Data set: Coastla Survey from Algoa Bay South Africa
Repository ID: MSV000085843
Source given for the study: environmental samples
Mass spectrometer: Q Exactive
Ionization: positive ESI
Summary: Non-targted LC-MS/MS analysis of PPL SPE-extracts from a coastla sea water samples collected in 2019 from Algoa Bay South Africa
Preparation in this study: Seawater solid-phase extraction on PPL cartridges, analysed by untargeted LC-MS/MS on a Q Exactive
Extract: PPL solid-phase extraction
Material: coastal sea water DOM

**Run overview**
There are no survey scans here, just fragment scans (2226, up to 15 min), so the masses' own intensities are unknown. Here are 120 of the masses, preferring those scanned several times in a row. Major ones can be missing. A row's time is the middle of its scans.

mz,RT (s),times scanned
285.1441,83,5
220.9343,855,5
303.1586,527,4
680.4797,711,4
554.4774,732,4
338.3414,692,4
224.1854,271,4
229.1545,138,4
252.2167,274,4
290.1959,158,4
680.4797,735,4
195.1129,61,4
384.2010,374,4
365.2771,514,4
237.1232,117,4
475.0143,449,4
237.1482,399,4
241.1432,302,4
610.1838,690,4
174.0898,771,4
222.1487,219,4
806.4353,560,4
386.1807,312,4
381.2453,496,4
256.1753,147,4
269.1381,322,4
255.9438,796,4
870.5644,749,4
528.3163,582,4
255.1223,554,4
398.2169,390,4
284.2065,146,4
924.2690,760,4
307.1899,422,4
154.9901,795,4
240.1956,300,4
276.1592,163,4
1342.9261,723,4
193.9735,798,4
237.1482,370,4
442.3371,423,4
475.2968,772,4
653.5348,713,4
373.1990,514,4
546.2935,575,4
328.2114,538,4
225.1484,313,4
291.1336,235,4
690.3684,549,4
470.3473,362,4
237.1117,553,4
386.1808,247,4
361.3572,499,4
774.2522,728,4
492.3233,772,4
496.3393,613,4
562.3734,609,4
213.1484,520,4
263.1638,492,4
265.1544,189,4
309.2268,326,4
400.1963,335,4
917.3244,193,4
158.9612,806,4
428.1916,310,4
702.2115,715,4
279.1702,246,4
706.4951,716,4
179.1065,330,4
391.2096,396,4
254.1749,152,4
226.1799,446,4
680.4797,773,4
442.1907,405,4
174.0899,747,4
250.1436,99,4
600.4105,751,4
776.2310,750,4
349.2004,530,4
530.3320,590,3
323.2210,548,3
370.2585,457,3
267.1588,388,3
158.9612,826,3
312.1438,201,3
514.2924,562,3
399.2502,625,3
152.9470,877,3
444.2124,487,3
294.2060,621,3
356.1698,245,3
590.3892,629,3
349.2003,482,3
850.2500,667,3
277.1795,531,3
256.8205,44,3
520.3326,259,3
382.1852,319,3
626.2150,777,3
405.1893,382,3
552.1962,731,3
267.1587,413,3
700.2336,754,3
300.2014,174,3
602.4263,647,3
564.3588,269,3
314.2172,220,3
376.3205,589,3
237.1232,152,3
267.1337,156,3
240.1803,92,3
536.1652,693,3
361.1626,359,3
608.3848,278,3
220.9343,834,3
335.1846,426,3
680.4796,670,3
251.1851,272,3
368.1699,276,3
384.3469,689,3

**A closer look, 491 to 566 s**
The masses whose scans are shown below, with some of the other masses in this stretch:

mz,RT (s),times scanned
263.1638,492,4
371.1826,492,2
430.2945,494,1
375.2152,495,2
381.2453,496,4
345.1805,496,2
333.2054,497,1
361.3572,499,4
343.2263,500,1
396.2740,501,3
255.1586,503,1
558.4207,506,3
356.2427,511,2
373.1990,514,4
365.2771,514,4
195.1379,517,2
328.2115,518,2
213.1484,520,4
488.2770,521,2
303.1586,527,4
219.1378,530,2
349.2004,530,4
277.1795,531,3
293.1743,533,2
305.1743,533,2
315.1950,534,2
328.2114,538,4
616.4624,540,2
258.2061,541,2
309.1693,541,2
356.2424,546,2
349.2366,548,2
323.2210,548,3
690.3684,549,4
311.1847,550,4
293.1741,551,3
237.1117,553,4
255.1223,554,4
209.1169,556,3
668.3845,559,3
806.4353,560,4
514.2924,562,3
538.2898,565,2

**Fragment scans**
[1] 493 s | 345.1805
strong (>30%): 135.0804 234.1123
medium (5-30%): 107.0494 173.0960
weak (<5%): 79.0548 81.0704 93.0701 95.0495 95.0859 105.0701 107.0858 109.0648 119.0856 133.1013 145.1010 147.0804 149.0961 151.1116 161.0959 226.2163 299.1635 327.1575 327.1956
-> Ion formula C19H25N2O4+; adduct and structure open.
Fragment ions:
- 234.1123 C13H16NO3+
- 173.0960 C12H13O+
- 135.0804 C9H11O+
- 107.0494 C7H7O+

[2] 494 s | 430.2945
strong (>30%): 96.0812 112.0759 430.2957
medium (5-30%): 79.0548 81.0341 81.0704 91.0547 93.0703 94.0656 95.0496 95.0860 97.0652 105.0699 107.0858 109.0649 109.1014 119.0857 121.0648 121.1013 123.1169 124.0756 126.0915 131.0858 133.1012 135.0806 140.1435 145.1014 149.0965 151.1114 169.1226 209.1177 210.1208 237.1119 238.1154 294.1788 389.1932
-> Ion formula C26H40NO4+; adduct and structure open.
Fragment ions:
- 430.2957 C26H40NO4+ (precursor)
- 237.1119 C13H17O4+
- 209.1177 C12H17O3+
- 169.1226 C10H17O2+
- 151.1114 C10H15O+
- 149.0965 C10H13O+
- 145.1014 C11H13+
- 140.1435 C9H18N+
- 135.0806 C9H11O+
- 133.1012 C10H13+
- 131.0858 C10H11+
- 126.0915 C7H12NO+
- 124.0756 C7H10NO+
- 123.1169 C9H15+
- 121.1013 C9H13+
- 121.0648 C8H9O+
- 119.0857 C9H11+
- 112.0759 C6H10NO+
- 109.1014 C8H13+
- 109.0649 C7H9O+
- 107.0858 C8H11+
- 105.0699 C8H9+
- 97.0652 C6H9O+
- 96.0812 C6H10N+
- 95.0860 C7H11+
- 95.0496 C6H7O+
- 94.0656 C6H8N+
- 93.0703 C7H9+
- 91.0547 C7H7+
- 81.0704 C6H9+
- 81.0341 C5H5O+
- 79.0548 C6H7+

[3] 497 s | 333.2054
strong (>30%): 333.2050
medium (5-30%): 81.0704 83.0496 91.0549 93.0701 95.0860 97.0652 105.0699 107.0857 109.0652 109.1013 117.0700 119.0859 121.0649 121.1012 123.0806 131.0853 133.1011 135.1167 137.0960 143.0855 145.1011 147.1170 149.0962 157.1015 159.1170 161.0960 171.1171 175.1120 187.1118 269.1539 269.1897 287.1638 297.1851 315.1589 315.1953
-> Ion formula C20H29O4+; adduct and structure open.
Fragment ions:
- 333.2050 C20H29O4+ (precursor)
- 315.1953 C20H27O3+ (H2O lost)
- 297.1851 C20H25O2+ (2 H2O lost)
- 269.1897 C19H25O+ (CH2O2 + H2O lost)
- 269.1539 C18H21O2+
- 187.1118 C13H15O+
- 175.1120 C12H15O+
- 171.1171 C13H15+
- 161.0960 C11H13O+
- 159.1170 C12H15+
- 157.1015 C12H13+
- 149.0962 C10H13O+
- 147.1170 C11H15+
- 145.1011 C11H13+
- 143.0855 C11H11+
- 137.0960 C9H13O+
- 135.1167 C10H15+
- 133.1011 C10H13+
- 131.0853 C10H11+
- 123.0806 C8H11O+
- 121.1012 C9H13+
- 121.0649 C8H9O+
- 119.0859 C9H11+
- 117.0700 C9H9+
- 109.1013 C8H13+
- 109.0652 C7H9O+
- 107.0857 C8H11+
- 105.0699 C8H9+
- 97.0652 C6H9O+
- 95.0860 C7H11+
- 93.0701 C7H9+
- 91.0549 C7H7+
- 83.0496 C5H7O+
- 81.0704 C6H9+

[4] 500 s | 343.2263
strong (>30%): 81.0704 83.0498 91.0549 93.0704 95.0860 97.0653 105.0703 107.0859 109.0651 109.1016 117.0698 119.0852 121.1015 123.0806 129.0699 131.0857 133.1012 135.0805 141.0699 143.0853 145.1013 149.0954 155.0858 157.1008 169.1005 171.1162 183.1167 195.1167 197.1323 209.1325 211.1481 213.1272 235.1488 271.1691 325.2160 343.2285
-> Ion formula C22H31O3+; adduct and structure open.
Fragment ions:
- 343.2285 C22H31O3+ (precursor)
- 325.2160 C22H29O2+ (H2O lost)
- 271.1691 C18H23O2+ (C4H8O lost)
- 213.1272 C15H17O+
- 211.1481 C16H19+
- 209.1325 C16H17+
- 197.1323 C15H17+
- 195.1167 C15H15+
- 183.1167 C14H15+
- 157.1008 C12H13+
- 155.0858 C12H11+
- 145.1013 C11H13+
- 143.0853 C11H11+
- 141.0699 C11H9+
- 135.0805 C9H11O+
- 133.1012 C10H13+
- 131.0857 C10H11+
- 129.0699 C10H9+
- 123.0806 C8H11O+
- 121.1015 C9H13+
- 119.0852 C9H11+
- 117.0698 C9H9+
- 109.1016 C8H13+
- 109.0651 C7H9O+
- 107.0859 C8H11+
- 105.0703 C8H9+
- 97.0653 C6H9O+
- 95.0860 C7H11+
- 93.0704 C7H9+
- 91.0549 C7H7+
- 83.0498 C5H7O+
- 81.0704 C6H9+

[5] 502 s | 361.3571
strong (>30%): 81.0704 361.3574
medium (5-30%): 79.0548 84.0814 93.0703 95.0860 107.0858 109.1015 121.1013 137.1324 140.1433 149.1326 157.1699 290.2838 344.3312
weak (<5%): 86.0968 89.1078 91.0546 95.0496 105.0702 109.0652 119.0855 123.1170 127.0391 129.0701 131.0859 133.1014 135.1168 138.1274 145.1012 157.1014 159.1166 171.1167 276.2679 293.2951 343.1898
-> Ion C24H45N2+, likely [M+H]+ of C24H44N2; structure open.
Candidates for C24H44N2 [M+H]+, with the chance of each:
- CC(C)=CCCC(C)=CCCC(C)=CCN(CC=C(C)C)CCCCN (in silico) (0.21)
- something else (0.79)
Fragment ions:
- 361.3574 C24H45N2+ (precursor)
- 344.3312 C24H42N+ (NH3 lost)
- 157.1699 C9H21N2+
- 149.1326 C11H17+
- 140.1433 C9H18N+
- 138.1274 C9H16N+
- 137.1324 C10H17+
- 121.1013 C9H13+
- 109.1015 C8H13+
- 107.0858 C8H11+
- 95.0860 C7H11+
- 93.0703 C7H9+
- 84.0814 C5H10N+
- 81.0704 C6H9+
- 79.0548 C6H7+

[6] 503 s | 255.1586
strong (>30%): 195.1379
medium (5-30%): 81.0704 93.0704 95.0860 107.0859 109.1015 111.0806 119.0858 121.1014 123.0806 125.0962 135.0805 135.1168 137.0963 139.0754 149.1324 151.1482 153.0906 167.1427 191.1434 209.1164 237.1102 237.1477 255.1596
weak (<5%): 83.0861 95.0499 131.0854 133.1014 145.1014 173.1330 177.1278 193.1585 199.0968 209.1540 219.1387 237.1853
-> Ion formula C14H23O4+; adduct and structure open.
Fragment ions:
- 255.1596 C14H23O4+ (precursor)
- 199.0968 C10H15O4+ (C4H8 lost)
- 195.1379 C12H19O2+ (C2H4O2 lost)
- 191.1434 C13H19O+ (CH2O2 + H2O lost)
- 177.1278 C12H17O+ (C2H6O3 lost)
- 173.1330 C13H17+
- 167.1427 C11H19O+ (C3H4O3 lost)
- 153.0906 C9H13O2+
- 151.1482 C11H19+
- 149.1324 C11H17+
- 145.1014 C11H13+
- 139.0754 C8H11O2+
- 137.0963 C9H13O+
- 135.1168 C10H15+
- 135.0805 C9H11O+
- 133.1014 C10H13+
- 131.0854 C10H11+
- 125.0962 C8H13O+
- 123.0806 C8H11O+
- 121.1014 C9H13+
- 119.0858 C9H11+
- 111.0806 C7H11O+
- 109.1015 C8H13+
- 107.0859 C8H11+
- 95.0860 C7H11+
- 93.0704 C7H9+
- 83.0861 C6H11+
- 81.0704 C6H9+

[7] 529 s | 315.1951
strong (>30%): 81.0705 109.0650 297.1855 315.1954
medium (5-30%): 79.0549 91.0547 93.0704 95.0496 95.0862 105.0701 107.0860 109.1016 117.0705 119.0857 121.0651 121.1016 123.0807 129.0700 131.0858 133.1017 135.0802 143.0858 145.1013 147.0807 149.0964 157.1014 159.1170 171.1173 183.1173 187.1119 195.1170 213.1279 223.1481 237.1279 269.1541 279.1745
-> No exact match. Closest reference: norethindrone, C#CC1(O)CCC2C3CC=C4CC(=O)CCC4C3CCC21C ([M+H]+ 299.2006), shifted by +15.9949 (+O). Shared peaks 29, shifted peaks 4. Formula C20H26O3, [M+H]+. Treat the relationship as a lead only.
Fragment ions:
- 315.1954 C20H27O3+ (precursor)
- 297.1855 C20H25O2+ (H2O lost)
- 279.1745 C20H23O+ (2 H2O lost)
- 237.1279 C17H17O+
- 223.1481 C17H19+ (C3H8O3 lost)
- 195.1170 C15H15+
- 187.1119 C13H15O+
- 183.1173 C14H15+
- 171.1173 C13H15+
- 159.1170 C12H15+
- 157.1014 C12H13+
- 149.0964 C10H13O+
- 147.0807 C10H11O+
- 145.1013 C11H13+
- 143.0858 C11H11+
- 135.0802 C9H11O+
- 133.1017 C10H13+
- 131.0858 C10H11+
- 129.0700 C10H9+
- 123.0807 C8H11O+
- 121.1016 C9H13+
- 121.0651 C8H9O+
- 119.0857 C9H11+
- 117.0705 C9H9+
- 109.1016 C8H13+
- 109.0650 C7H9O+
- 107.0860 C8H11+
- 105.0701 C8H9+
- 95.0862 C7H11+
- 95.0496 C6H7O+
- 93.0704 C7H9+
- 91.0547 C7H7+
- 81.0705 C6H9+
- 79.0549 C6H7+

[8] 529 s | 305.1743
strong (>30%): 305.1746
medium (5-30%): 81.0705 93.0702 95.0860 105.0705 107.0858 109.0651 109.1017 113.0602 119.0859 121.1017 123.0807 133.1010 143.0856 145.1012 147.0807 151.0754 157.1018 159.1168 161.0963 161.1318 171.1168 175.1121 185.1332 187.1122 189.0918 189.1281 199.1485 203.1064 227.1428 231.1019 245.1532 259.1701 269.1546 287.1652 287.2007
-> Ion formula C18H25O4+; adduct and structure open.
Fragment ions:
- 305.1746 C18H25O4+ (precursor)
- 287.1652 C18H23O3+ (H2O lost)
- 269.1546 C18H21O2+ (2 H2O lost)
- 259.1701 C17H23O2+ (CH2O2 lost)
- 245.1532 C16H21O2+ (C2H4O2 lost)
- 231.1019 C14H15O3+ (C4H10O lost)
- 227.1428 C16H19O+ (C2H6O3 lost)
- 203.1064 C13H15O2+
- 199.1485 C15H19+
- 189.1281 C13H17O+
- 189.0918 C12H13O2+
- 187.1122 C13H15O+
- 185.1332 C14H17+
- 175.1121 C12H15O+
- 171.1168 C13H15+
- 161.0963 C11H13O+
- 159.1168 C12H15+
- 157.1018 C12H13+
- 151.0754 C9H11O2+
- 147.0807 C10H11O+
- 145.1012 C11H13+
- 143.0856 C11H11+
- 133.1010 C10H13+
- 123.0807 C8H11O+
- 121.1017 C9H13+
- 119.0859 C9H11+
- 113.0602 C6H9O2+
- 109.1017 C8H13+
- 109.0651 C7H9O+
- 107.0858 C8H11+
- 105.0705 C8H9+
- 95.0860 C7H11+
- 93.0702 C7H9+
- 81.0705 C6H9+

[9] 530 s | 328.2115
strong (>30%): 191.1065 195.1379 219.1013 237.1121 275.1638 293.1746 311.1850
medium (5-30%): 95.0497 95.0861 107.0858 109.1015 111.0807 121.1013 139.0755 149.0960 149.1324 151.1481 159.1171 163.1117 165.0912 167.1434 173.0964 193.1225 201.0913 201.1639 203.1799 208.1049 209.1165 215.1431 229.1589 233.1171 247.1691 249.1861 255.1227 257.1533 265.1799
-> Ion C17H30NO5+, likely [M+NH4]+ of C17H26O5; structure open.
Fragment ions:
- 293.1746 C17H25O4+ (H2O + NH3 lost)
- 265.1799 C16H25O3+ (CH5NO2 lost)
- 257.1533 C17H21O2+
- 255.1227 C13H19O5+ (C4H11N lost)
- 249.1861 C16H25O2+ (CH5NO3 lost)
- 247.1691 C16H23O2+
- 233.1171 C14H17O3+
- 229.1589 C16H21O+
- 215.1431 C15H19O+
- 203.1799 C15H23+
- 201.1639 C15H21+
- 195.1379 C12H19O2+
- 193.1225 C12H17O2+
- 173.0964 C12H13O+
- 167.1434 C11H19O+
- 165.0912 C10H13O2+
- 163.1117 C11H15O+
- 159.1171 C12H15+
- 151.1481 C11H19+
- 149.1324 C11H17+
- 149.0960 C10H13O+
- 139.0755 C8H11O2+
- 121.1013 C9H13+
- 111.0807 C7H11O+
- 109.1015 C8H13+
- 107.0858 C8H11+
- 95.0861 C7H11+
- 95.0497 C6H7O+

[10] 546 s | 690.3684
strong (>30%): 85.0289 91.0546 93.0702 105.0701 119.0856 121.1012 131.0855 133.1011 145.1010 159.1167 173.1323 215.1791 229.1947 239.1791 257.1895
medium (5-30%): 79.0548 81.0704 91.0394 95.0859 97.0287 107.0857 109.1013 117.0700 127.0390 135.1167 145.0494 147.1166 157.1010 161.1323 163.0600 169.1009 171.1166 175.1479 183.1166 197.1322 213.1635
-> Best ion formula, uncertain: C33H56NO14+.
Fragment ions:
- 239.1791 C18H23+
- 229.1947 C17H25+
- 215.1791 C16H23+
- 213.1635 C16H21+
- 197.1322 C15H17+
- 183.1166 C14H15+
- 175.1479 C13H19+
- 173.1323 C13H17+
- 171.1166 C13H15+
- 169.1009 C13H13+
- 163.0600 C6H11O5+
- 161.1323 C12H17+
- 159.1167 C12H15+
- 157.1010 C12H13+
- 147.1166 C11H15+
- 145.1010 C11H13+
- 145.0494 C6H9O4+
- 135.1167 C10H15+
- 133.1011 C10H13+
- 131.0855 C10H11+
- 127.0390 C6H7O3+
- 121.1012 C9H13+
- 119.0856 C9H11+
- 117.0700 C9H9+
- 109.1013 C8H13+
- 107.0857 C8H11+
- 105.0701 C8H9+
- 97.0287 C5H5O2+
- 95.0859 C7H11+
- 93.0702 C7H9+
- 91.0546 C7H7+
- 91.0394 C3H7O3+
- 85.0289 C4H5O2+
- 81.0704 C6H9+
- 79.0548 C6H7+

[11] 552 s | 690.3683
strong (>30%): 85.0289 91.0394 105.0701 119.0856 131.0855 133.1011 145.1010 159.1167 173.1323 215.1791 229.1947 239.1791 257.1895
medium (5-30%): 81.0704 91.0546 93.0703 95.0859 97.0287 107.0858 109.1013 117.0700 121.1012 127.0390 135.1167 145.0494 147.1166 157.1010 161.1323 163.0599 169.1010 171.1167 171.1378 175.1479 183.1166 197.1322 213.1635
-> Best ion formula, uncertain: C33H56NO14+.
Fragment ions:
- 239.1791 C18H23+
- 229.1947 C17H25+
- 215.1791 C16H23+
- 213.1635 C16H21+
- 197.1322 C15H17+
- 183.1166 C14H15+
- 175.1479 C13H19+
- 173.1323 C13H17+
- 171.1378 C10H19O2+
- 171.1167 C13H15+
- 169.1010 C13H13+
- 163.0599 C6H11O5+
- 161.1323 C12H17+
- 159.1167 C12H15+
- 157.1010 C12H13+
- 147.1166 C11H15+
- 145.1010 C11H13+
- 145.0494 C6H9O4+
- 135.1167 C10H15+
- 133.1011 C10H13+
- 131.0855 C10H11+
- 127.0390 C6H7O3+
- 121.1012 C9H13+
- 119.0856 C9H11+
- 117.0700 C9H9+
- 109.1013 C8H13+
- 107.0858 C8H11+
- 105.0701 C8H9+
- 97.0287 C5H5O2+
- 95.0859 C7H11+
- 93.0703 C7H9+
- 91.0546 C7H7+
- 91.0394 C3H7O3+
- 85.0289 C4H5O2+
- 81.0704 C6H9+

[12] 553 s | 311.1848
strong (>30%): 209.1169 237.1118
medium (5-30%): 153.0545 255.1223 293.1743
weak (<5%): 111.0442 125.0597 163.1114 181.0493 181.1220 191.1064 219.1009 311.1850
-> Ion C17H27O5+, likely [M+H]+ of C17H26O5; structure open.
Fragment ions:
- 311.1850 C17H27O5+ (precursor)
- 237.1118 C13H17O4+ (C4H10O lost)
- 209.1169 C12H17O3+
- 191.1064 C12H15O2+
- 181.0493 C9H9O4+
- 153.0545 C8H9O3+
- 111.0442 C6H7O2+

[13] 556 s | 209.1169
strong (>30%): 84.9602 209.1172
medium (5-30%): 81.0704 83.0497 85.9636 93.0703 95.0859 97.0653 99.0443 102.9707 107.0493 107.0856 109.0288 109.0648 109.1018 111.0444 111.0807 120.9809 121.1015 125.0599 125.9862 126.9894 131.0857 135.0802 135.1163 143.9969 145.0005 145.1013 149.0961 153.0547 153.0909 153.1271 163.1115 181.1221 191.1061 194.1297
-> Ion formula C12H17O3+; adduct and structure open.

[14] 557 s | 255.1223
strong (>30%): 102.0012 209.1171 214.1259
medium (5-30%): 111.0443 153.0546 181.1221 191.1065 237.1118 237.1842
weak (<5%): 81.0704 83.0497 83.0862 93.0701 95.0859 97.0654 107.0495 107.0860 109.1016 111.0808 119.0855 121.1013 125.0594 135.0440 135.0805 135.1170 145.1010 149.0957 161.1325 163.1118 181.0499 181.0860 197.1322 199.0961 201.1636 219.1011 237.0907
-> Ion C13H19O5+, likely [M+H]+ of C13H18O5; structure open. Much of the strong signal is not assigned to this ion.

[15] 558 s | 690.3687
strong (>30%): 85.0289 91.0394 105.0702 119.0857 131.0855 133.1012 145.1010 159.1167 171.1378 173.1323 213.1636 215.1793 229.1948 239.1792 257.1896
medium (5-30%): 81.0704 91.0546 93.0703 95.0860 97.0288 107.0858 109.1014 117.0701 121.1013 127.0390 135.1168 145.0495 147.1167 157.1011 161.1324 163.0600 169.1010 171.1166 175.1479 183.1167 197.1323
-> Best ion formula, uncertain: C33H56NO14+.
Fragment ions:
- 257.1896 C18H25O+
- 239.1792 C18H23+
- 229.1948 C17H25+
- 215.1793 C16H23+
- 213.1636 C16H21+
- 197.1323 C15H17+
- 183.1167 C14H15+
- 175.1479 C13H19+
- 173.1323 C13H17+
- 171.1378 C10H19O2+
- 171.1166 C13H15+
- 169.1010 C13H13+
- 163.0600 C6H11O5+
- 161.1324 C12H17+
- 159.1167 C12H15+
- 157.1011 C12H13+
- 147.1167 C11H15+
- 145.1010 C11H13+
- 145.0495 C6H9O4+
- 135.1168 C10H15+
- 133.1012 C10H13+
- 131.0855 C10H11+
- 127.0390 C6H7O3+
- 121.1013 C9H13+
- 119.0857 C9H11+
- 117.0701 C9H9+
- 109.1014 C8H13+
- 107.0858 C8H11+
- 105.0702 C8H9+
- 97.0288 C5H5O2+
- 95.0860 C7H11+
- 93.0703 C7H9+
- 91.0546 C7H7+
- 91.0394 C3H7O3+
- 85.0289 C4H5O2+
- 81.0704 C6H9+

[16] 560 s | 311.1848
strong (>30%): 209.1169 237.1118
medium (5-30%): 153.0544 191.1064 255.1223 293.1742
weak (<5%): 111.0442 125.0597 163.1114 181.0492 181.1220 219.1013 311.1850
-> Ion C17H27O5+, likely [M+H]+ of C17H26O5; structure open.
Fragment ions:
- 311.1850 C17H27O5+ (precursor)
- 237.1118 C13H17O4+ (C4H10O lost)
- 209.1169 C12H17O3+
- 191.1064 C12H15O2+
- 181.0492 C9H9O4+
- 153.0544 C8H9O3+
- 111.0442 C6H7O2+

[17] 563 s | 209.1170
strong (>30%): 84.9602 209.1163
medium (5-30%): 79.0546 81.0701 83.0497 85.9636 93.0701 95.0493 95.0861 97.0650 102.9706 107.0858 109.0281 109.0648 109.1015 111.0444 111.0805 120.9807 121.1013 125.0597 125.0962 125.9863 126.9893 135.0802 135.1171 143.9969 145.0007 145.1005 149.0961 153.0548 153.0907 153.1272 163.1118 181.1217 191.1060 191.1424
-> Ion formula C12H17O3+; adduct and structure open.

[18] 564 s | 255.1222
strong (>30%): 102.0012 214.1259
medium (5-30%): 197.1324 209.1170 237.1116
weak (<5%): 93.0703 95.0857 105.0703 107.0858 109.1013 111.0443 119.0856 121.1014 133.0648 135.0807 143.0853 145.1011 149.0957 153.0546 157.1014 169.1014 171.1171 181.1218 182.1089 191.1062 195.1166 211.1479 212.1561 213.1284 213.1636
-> Ion formula C13H19O5+; adduct and structure open. This ion alone may not settle the call. Much of the strong signal is not assigned to this ion.

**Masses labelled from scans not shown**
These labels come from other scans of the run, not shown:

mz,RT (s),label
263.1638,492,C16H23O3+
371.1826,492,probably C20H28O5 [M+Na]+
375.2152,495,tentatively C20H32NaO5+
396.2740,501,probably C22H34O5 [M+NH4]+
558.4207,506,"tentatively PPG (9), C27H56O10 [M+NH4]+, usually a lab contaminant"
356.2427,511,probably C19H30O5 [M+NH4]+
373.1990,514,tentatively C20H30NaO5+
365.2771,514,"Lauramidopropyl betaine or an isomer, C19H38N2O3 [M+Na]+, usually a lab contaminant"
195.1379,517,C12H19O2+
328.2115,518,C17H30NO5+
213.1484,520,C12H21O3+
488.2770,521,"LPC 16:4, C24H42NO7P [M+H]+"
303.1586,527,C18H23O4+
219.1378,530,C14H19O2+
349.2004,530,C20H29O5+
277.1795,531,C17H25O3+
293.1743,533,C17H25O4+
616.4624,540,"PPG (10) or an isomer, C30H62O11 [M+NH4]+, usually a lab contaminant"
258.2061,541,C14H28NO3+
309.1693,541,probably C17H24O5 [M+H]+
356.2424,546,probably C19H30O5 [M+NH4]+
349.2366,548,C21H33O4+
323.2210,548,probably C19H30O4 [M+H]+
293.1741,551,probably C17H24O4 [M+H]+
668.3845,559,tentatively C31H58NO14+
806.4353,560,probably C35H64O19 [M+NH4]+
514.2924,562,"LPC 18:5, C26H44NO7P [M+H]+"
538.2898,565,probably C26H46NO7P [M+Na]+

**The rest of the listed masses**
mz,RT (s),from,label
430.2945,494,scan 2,C26H40NO4+
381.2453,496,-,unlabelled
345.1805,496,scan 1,C19H25N2O4+
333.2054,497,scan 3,C20H29O4+
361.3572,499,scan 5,probably C24H44N2 [M+H]+
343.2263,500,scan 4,C22H31O3+
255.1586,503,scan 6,C14H23O4+
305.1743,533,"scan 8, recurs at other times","C18H25O4+ (perhaps background, or a peak's tail)"
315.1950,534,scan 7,probably C20H26O3 [M+H]+
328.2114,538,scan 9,probably C17H26O5 [M+NH4]+
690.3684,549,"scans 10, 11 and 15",tentatively C33H56NO14+
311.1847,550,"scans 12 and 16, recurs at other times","probably C17H26O5 [M+H]+ (perhaps background, or a peak's tail)"
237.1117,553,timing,probably [M+H-H2O]+ of the molecule that gives 255.1223 (C13H18O5)
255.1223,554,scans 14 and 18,probably C13H18O5 [M+H]+ (the spectrum may be mixed)
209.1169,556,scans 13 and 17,probably C12H17O3+

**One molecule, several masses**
- At 554 s, 2 masses probably come from one molecule, C13H18O5: 255.1223 [M+H]+ and 237.1117 [M+H-H2O]+.